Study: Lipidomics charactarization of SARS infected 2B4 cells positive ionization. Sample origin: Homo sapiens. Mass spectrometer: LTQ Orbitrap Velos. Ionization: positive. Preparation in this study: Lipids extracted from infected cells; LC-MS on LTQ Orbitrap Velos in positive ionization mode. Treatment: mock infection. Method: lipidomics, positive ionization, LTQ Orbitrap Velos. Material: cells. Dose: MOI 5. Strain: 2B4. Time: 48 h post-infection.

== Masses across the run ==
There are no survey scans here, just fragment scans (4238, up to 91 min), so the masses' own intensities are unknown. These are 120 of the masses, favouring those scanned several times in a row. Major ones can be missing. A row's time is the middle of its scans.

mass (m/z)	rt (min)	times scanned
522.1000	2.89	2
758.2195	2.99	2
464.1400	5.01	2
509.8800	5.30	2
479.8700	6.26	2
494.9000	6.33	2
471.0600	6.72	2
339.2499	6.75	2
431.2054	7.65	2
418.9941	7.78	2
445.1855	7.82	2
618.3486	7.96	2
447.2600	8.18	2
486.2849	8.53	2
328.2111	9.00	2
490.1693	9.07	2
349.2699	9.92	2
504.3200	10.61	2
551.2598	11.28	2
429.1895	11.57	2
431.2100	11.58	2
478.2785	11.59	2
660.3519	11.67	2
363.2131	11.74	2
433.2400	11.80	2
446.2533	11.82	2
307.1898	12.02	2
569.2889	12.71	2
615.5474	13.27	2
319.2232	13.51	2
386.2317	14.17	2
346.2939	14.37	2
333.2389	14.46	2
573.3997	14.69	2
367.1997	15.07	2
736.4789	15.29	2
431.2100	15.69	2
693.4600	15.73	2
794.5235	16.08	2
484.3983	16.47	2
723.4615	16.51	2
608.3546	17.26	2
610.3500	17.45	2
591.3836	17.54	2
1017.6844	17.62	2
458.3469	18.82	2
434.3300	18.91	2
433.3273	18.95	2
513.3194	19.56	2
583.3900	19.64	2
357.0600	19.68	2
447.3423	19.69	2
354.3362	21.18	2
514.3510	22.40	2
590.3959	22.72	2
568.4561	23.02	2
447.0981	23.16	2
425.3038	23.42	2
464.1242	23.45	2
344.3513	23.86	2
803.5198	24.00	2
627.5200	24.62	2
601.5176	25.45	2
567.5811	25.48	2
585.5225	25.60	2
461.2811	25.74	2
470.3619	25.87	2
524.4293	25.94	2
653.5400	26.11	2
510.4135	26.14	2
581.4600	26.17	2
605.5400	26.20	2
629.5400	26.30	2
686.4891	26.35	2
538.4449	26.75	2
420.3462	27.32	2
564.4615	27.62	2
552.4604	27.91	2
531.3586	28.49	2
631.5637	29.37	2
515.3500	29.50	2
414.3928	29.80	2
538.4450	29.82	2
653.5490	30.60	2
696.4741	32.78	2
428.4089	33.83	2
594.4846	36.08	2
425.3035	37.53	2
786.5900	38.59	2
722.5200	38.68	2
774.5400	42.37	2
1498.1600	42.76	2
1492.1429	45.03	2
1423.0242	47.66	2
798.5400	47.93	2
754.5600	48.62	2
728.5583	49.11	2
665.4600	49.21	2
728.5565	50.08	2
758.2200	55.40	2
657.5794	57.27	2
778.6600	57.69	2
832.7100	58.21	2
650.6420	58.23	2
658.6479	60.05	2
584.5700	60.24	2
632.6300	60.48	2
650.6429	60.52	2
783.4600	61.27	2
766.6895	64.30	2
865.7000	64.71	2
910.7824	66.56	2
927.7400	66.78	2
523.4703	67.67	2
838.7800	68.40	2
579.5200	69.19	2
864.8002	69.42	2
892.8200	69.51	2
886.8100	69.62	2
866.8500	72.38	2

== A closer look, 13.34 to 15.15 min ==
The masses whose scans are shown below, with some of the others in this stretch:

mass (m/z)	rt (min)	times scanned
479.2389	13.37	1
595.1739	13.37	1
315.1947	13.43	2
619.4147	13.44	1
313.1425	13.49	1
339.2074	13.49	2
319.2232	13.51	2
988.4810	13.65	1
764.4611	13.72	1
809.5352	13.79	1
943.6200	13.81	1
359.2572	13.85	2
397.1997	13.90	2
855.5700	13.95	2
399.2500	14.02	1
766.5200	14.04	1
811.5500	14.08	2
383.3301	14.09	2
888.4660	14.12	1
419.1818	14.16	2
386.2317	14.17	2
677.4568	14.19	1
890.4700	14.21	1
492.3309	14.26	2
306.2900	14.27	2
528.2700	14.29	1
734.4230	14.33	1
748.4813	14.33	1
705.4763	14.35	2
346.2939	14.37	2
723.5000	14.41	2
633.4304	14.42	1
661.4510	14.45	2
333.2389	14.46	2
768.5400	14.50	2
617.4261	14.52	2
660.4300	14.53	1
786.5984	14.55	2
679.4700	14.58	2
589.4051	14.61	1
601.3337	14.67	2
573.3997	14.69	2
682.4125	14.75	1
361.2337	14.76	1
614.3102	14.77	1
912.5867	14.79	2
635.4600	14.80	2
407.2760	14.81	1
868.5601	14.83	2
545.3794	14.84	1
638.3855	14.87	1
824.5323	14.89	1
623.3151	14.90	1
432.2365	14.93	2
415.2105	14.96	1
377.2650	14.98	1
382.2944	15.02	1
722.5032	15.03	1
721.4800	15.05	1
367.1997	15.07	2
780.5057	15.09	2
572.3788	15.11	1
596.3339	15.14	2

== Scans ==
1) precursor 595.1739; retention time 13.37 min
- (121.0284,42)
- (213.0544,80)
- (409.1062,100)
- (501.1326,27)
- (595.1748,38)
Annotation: Best ion formula, uncertain: C38H27O7+.

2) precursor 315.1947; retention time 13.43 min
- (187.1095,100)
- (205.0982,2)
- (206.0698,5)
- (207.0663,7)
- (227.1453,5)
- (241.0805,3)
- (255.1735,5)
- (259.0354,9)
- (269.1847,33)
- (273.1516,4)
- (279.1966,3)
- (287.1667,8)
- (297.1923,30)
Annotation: Ion C20H27O3+, likely [M+H]+ of C20H26O3; structure open. Some main peaks are unassigned, so the spectrum may be mixed.

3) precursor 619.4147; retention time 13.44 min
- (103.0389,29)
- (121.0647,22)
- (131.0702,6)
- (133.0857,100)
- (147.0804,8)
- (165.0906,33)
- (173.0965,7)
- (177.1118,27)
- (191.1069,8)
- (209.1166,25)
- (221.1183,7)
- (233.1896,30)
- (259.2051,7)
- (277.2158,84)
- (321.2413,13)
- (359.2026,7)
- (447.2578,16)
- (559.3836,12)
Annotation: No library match. Tentative formulas, best first: C31H59N2O10+, score 0.41. Small ions: 133.0857 C6H13O3+, 131.0702 C6H11O3+, 121.0647 C8H9O+, 103.0389 C4H7O3+. Commonly read as 133.0857 (polyethylene glycol unit), though other structures fit.

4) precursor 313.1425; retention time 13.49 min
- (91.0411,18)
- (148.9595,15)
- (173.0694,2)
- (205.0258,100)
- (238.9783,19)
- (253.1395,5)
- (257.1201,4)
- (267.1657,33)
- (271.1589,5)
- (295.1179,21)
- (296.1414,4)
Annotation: Ion formula C19H21O4+; adduct and structure open. A better scan would help confirm this. Some main peaks are unassigned, so the spectrum may be mixed.

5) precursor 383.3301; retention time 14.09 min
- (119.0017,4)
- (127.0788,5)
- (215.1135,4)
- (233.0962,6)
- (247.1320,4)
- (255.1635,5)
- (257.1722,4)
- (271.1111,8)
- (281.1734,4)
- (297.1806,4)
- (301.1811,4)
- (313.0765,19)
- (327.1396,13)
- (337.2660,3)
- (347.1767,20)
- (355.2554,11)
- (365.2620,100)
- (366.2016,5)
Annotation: Ion formula C27H43O+; adduct and structure open. A better scan would help confirm this. Some main peaks are unassigned, so the spectrum may be mixed.

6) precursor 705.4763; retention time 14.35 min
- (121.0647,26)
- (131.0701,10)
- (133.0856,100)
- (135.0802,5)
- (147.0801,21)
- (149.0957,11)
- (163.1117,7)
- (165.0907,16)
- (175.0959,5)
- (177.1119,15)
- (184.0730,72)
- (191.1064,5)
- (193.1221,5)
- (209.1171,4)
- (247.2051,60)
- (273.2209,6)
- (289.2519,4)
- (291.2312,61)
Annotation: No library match. No formula scored well. Small ions: 163.1117 C11H15O+, 149.0957 C10H13O+, 133.0856 C6H13O3+, 131.0701 C6H11O3+, 121.0647 C8H9O+. Commonly read as 133.0856 (polyethylene glycol unit), though other structures fit.

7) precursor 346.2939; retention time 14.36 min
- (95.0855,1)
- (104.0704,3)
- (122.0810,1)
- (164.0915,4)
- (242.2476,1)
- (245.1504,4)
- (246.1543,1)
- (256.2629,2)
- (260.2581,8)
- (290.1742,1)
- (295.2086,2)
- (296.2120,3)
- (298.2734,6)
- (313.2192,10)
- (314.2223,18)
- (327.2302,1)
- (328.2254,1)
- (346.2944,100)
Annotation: Best ion formula, uncertain: C19H40NO4+. A better scan would help confirm this.

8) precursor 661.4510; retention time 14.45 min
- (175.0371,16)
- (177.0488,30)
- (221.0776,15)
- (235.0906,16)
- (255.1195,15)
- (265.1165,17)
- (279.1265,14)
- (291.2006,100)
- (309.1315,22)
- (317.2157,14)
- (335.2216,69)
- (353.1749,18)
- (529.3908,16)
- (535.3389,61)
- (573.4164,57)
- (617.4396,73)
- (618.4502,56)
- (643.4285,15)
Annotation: Best ion formula, uncertain: C35H65O11+. A better scan would help confirm this. Some main peaks are unassigned, so the spectrum may be mixed.

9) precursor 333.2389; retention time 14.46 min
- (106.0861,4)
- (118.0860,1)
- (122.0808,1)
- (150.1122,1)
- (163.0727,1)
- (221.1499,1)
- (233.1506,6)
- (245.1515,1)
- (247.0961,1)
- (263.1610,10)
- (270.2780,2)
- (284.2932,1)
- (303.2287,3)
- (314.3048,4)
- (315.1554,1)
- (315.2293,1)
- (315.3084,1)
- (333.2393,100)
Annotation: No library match. No formula scored well. Mass differences fit H2O to 315.2293, CH2O to 303.2287. Small ions: 150.1122 C6H16NO3+, 122.0808 C4H12NO3+, 118.0860 C5H12NO2+, 106.0861 C4H12NO2+.

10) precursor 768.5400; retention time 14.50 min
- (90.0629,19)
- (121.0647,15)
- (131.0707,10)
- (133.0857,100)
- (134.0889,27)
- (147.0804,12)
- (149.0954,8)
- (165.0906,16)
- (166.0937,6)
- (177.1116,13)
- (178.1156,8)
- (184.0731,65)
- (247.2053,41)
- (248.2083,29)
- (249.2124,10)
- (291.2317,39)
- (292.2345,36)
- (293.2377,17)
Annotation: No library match. No formula scored well. Small ions: 133.0857 C6H13O3+, 131.0707 C6H11O3+, 121.0647 C8H9O+. Commonly read as 133.0857 (polyethylene glycol unit), though other structures fit.

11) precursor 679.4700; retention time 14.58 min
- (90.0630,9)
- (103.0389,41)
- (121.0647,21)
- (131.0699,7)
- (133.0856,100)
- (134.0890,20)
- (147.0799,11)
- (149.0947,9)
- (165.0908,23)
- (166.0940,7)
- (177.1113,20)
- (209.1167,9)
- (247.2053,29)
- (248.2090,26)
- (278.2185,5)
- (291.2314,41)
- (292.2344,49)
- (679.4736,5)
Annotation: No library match. No formula scored well. Small ions: 133.0856 C6H13O3+, 131.0699 C6H11O3+, 121.0647 C8H9O+, 103.0389 C4H7O3+. Commonly read as 133.0856 (polyethylene glycol unit), though other structures fit.

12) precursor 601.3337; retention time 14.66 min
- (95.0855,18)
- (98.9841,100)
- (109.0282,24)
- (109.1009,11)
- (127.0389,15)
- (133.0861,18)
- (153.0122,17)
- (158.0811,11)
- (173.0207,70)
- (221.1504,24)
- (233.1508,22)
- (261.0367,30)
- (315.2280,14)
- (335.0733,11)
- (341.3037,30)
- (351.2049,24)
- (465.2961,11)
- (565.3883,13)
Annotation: Likely the lipid LPI 18:0 (C27H53O12P, [M+H]+).

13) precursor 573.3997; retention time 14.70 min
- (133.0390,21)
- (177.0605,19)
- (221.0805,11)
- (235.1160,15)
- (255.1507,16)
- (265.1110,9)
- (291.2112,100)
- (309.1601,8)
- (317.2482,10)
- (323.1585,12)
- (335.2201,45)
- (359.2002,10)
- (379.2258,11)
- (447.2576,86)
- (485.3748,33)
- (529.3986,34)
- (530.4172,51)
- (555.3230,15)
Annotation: Best ion formula, uncertain: C31H57O9+. A better scan would help confirm this. Some main peaks are unassigned, so the spectrum may be mixed.

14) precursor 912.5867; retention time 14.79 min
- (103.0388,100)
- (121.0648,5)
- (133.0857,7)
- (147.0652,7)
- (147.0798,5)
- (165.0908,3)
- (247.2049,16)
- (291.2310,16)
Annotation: Ion C45H86NO17+, likely [M+NH4]+ of C45H82O17; structure open.
Chance of each structure for C45H82O17 [M+NH4]+: CCCCCCCCCc1ccc(OCCOCCOCCOCCOCCOCCOCCOCCOCCOCCOCCOCCOCCOCCOCC(=O)O)cc1 (in silico), p=19% | CCC(C)CCC(CC)c1ccc(OCCOCCOCCOCCOCCOCCOCCOCCOCCOCCOCCOCCOCCOCCOCC(=O)O)cc1, p=5% | not listed, p=76%

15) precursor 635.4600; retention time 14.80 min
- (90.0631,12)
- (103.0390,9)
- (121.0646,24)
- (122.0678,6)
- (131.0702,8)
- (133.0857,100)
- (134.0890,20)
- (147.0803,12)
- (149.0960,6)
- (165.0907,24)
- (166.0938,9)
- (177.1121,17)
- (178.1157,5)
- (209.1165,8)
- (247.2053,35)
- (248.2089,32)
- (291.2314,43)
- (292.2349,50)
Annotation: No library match. Tentative formulas, best first: C36H63N2O7+, score 0.13. Small ions: 149.0960 C10H13O+, 133.0857 C6H13O3+, 131.0702 C6H11O3+, 121.0646 C8H9O+, 103.0390 C4H7O3+. Commonly read as 133.0857 (polyethylene glycol unit), though other structures fit.

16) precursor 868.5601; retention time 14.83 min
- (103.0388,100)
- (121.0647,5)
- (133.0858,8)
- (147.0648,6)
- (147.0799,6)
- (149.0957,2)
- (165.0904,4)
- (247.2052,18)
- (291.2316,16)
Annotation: Likely CCCCCCCCCc1ccc(OCCOCCOCCOCCOCCOCCOCCOCCOCCOCCOCCOCCOCCOCC(=O)O)cc1 (C43H78O16, [M+NH4]+).
Chance of each structure for C43H78O16 [M+NH4]+: CCCCCCCCCc1ccc(OCCOCCOCCOCCOCCOCCOCCOCCOCCOCCOCCOCCOCCOCC(=O)O)cc1, p=75% | CCC(C)CCC(CC)c1ccc(OCCOCCOCCOCCOCCOCCOCCOCCOCCOCCOCCOCCOCCOCC(=O)O)cc1, p=5% | not listed, p=20%

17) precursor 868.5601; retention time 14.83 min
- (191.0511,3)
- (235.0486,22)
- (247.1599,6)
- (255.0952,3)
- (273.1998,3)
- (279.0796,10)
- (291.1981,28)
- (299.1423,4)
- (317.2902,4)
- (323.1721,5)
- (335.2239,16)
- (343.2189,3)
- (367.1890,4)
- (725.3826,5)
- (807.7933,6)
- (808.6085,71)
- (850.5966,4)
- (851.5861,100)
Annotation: Ion formula C43H82NO16+; adduct and structure open. A better scan would help confirm this. Some main peaks are unassigned, so the spectrum may be mixed.

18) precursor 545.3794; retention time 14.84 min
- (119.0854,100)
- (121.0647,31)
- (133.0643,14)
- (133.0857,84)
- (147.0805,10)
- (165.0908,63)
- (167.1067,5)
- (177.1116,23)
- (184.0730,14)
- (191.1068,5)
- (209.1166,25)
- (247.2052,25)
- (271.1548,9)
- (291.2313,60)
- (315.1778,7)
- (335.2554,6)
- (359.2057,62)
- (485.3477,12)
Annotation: Ion C28H53N2O8+, likely [M+NH4]+ of C28H49NO8; structure open.
Chance of each structure for C28H49NO8 [M+NH4]+: CCCCCCCCCc1ccc(OCCOCCOCCOCCOCCOCCOC(N)=O)cc1 (in silico), p=16% | not listed, p=84%

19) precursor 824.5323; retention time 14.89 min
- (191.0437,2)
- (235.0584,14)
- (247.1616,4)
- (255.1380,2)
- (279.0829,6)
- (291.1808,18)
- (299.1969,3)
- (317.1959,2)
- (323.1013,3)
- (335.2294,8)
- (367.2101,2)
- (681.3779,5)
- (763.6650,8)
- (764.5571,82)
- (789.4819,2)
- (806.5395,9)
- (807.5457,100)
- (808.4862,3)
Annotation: Ion formula C41H78NO15+; adduct and structure open. A better scan would help confirm this.

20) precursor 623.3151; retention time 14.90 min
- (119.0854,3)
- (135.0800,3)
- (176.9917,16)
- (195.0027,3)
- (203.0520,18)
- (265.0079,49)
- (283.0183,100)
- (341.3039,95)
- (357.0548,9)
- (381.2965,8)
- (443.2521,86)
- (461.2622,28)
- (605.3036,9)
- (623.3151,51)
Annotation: Likely the lipid LPI 18:0 (C27H53O12P, [M+Na]+).

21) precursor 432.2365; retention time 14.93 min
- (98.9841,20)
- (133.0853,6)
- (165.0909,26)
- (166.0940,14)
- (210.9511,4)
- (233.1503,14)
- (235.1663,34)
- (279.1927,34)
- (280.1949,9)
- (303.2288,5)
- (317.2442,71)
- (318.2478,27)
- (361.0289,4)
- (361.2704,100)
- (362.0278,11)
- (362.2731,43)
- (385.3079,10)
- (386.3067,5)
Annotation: Best ion formula, uncertain: C24H34NO6+. A better scan would help confirm this. Some main peaks are unassigned, so the spectrum may be mixed.

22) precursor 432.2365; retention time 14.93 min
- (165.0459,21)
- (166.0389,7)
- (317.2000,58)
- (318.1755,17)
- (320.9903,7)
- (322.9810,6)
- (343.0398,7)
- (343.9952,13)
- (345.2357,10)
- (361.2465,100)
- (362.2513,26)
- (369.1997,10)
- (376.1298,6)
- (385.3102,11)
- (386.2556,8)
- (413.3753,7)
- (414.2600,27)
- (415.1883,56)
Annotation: Best ion formula, uncertain: C24H34NO6+. A better scan would help confirm this. Some main peaks are unassigned, so the spectrum may be mixed.

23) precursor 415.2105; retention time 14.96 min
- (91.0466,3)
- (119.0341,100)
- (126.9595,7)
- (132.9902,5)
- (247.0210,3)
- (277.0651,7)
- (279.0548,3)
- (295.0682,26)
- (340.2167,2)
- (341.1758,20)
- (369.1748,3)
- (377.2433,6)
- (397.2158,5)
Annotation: Best ion formula, uncertain: C24H31O6+. Another ion of the same compound would help confirm this.

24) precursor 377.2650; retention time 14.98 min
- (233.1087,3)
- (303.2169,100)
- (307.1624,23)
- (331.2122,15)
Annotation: Best ion formula, uncertain: C21H38NaO4+. A better scan would help confirm this. Some main peaks are unassigned, so the spectrum may be mixed.

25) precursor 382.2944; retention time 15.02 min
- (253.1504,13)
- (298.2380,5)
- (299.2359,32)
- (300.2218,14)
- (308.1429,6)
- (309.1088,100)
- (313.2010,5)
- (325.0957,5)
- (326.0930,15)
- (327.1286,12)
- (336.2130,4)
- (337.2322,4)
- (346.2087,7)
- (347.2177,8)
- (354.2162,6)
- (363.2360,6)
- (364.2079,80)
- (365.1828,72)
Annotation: Best ion formula, uncertain: C22H40NO4+. Some main peaks are unassigned, so the spectrum may be mixed.

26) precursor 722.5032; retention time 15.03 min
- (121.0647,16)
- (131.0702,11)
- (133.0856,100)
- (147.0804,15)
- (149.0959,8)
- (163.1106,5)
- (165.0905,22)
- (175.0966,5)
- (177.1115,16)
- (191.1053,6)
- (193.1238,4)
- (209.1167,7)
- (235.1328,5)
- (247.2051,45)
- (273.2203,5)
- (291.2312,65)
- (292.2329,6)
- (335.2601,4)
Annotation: [M+NH4]+ of C37H68O12; a weak lead is CCCCCCCCCc1ccc(OCCOCCOCCOCCOCCOCCOCCOCCOCCOCCOCCO)cc1 or something close to it.
Chance of each structure for C37H68O12 [M+NH4]+: CCCCCCCCCc1ccc(OCCOCCOCCOCCOCCOCCOCCOCCOCCOCCOCCO)cc1, p=39% | CCCCCCC(C)(C)c1ccc(OCCOCCOCCOCCOCCOCCOCCOCCOCCOCCOCCO)cc1, p=5% | CCC(C)CCC(CC)c1ccc(OCCOCCOCCOCCOCCOCCOCCOCCOCCOCCOCCO)cc1, p=5% | CCCCCC(C)(CC)c1ccc(OCCOCCOCCOCCOCCOCCOCCOCCOCCOCCOCCO)cc1, p=4% | not listed, p=47%

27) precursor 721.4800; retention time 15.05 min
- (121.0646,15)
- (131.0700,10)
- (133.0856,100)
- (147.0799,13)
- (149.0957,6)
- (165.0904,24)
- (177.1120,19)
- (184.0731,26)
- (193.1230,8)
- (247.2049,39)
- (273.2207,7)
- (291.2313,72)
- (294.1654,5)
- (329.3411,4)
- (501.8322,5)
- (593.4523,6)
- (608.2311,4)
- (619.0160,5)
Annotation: Ion C36H69N2O12+, likely [M+NH4]+ of C36H65NO12; structure open.

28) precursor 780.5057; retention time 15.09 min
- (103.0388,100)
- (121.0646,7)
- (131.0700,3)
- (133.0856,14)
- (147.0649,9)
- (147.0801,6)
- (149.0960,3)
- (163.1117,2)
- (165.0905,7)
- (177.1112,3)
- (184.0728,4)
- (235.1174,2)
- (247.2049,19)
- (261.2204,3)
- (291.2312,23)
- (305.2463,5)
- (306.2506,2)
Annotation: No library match. No formula scored well. Small ions: 133.0856 C6H13O3+, 121.0646 C8H9O+, 103.0388 C4H7O3+.

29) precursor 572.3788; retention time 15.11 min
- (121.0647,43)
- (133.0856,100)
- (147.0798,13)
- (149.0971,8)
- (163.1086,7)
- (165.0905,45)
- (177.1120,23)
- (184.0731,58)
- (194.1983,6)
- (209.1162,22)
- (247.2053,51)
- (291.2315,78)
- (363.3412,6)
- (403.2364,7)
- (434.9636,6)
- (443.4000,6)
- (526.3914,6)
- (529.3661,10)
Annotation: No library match. No formula scored well. Small ions: 133.0856 C6H13O3+, 121.0647 C8H9O+. Commonly read as 133.0856 (polyethylene glycol unit), though other structures fit.

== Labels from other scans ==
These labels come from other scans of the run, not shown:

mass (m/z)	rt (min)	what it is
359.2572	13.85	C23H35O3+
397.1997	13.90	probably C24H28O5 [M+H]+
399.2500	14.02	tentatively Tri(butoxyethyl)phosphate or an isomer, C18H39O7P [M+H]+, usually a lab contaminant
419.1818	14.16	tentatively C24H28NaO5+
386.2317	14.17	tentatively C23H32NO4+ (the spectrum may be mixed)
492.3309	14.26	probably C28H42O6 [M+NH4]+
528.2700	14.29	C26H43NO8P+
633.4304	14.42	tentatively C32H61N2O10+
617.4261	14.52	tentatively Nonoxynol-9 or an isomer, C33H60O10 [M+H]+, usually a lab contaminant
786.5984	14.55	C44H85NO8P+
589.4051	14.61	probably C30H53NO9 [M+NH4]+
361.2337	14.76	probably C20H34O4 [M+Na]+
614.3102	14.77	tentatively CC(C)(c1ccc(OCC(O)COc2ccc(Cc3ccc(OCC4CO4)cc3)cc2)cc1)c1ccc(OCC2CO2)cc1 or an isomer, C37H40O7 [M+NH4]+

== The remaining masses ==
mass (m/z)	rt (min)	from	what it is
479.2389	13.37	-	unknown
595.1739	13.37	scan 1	tentatively C38H27O7+
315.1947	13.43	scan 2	probably C20H26O3 [M+H]+ (the spectrum may be mixed)
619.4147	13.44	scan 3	unknown
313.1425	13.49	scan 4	probably C19H21O4+ (the spectrum may be mixed)
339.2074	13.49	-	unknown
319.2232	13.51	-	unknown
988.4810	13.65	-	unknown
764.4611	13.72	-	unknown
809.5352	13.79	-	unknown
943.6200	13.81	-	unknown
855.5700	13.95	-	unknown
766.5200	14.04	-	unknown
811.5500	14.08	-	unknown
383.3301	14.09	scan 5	probably C27H43O+ (the spectrum may be mixed)
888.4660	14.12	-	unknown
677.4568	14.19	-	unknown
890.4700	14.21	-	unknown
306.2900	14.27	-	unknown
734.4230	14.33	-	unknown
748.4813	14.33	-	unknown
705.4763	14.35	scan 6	unknown
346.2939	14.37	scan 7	tentatively C19H40NO4+
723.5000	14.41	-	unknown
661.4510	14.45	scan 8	tentatively C35H65O11+ (the spectrum may be mixed)
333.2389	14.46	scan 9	unknown
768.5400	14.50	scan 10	unknown
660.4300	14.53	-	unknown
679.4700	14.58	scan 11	unknown
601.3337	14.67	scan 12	likely LPI 18:0, C27H53O12P [M+H]+
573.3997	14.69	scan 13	tentatively C31H57O9+ (the spectrum may be mixed)
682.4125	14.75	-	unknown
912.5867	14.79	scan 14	probably C45H82O17 [M+NH4]+, in a PEG-type series, so probably a contaminant
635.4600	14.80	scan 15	unknown
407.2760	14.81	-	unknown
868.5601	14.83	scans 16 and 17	likely CCCCCCCCCc1ccc(OCCOCCOCCOCCOCCOCCOCCOCCOCCOCCOCCOCCOCCOCC(=O)O)cc1, C43H78O16 [M+NH4]+, usually a lab contaminant
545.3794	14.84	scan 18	probably C28H49NO8 [M+NH4]+
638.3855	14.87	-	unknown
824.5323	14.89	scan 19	probably C41H78NO15+, in a PEG-type series, so probably a contaminant
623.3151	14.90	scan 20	likely LPI 18:0, C27H53O12P [M+Na]+
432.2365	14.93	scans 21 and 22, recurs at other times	tentatively C24H34NO6+ (the spectrum may be mixed) (perhaps background, or a peak's tail)
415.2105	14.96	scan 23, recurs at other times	tentatively C24H31O6+ (perhaps background, or a peak's tail)
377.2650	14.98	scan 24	tentatively C21H38NaO4+ (the spectrum may be mixed)
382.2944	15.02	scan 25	tentatively C22H40NO4+ (the spectrum may be mixed)
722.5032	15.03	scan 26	tentatively CCCCCCCCCc1ccc(OCCOCCOCCOCCOCCOCCOCCOCCOCCOCCOCCO)cc1 or an isomer, C37H68O12 [M+NH4]+, usually a lab contaminant
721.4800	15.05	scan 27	probably C36H65NO12 [M+NH4]+
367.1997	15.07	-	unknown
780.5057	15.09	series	likely an ethoxylated polymer, one of a series 44.026 Da apart in neutral mass
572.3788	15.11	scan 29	unknown
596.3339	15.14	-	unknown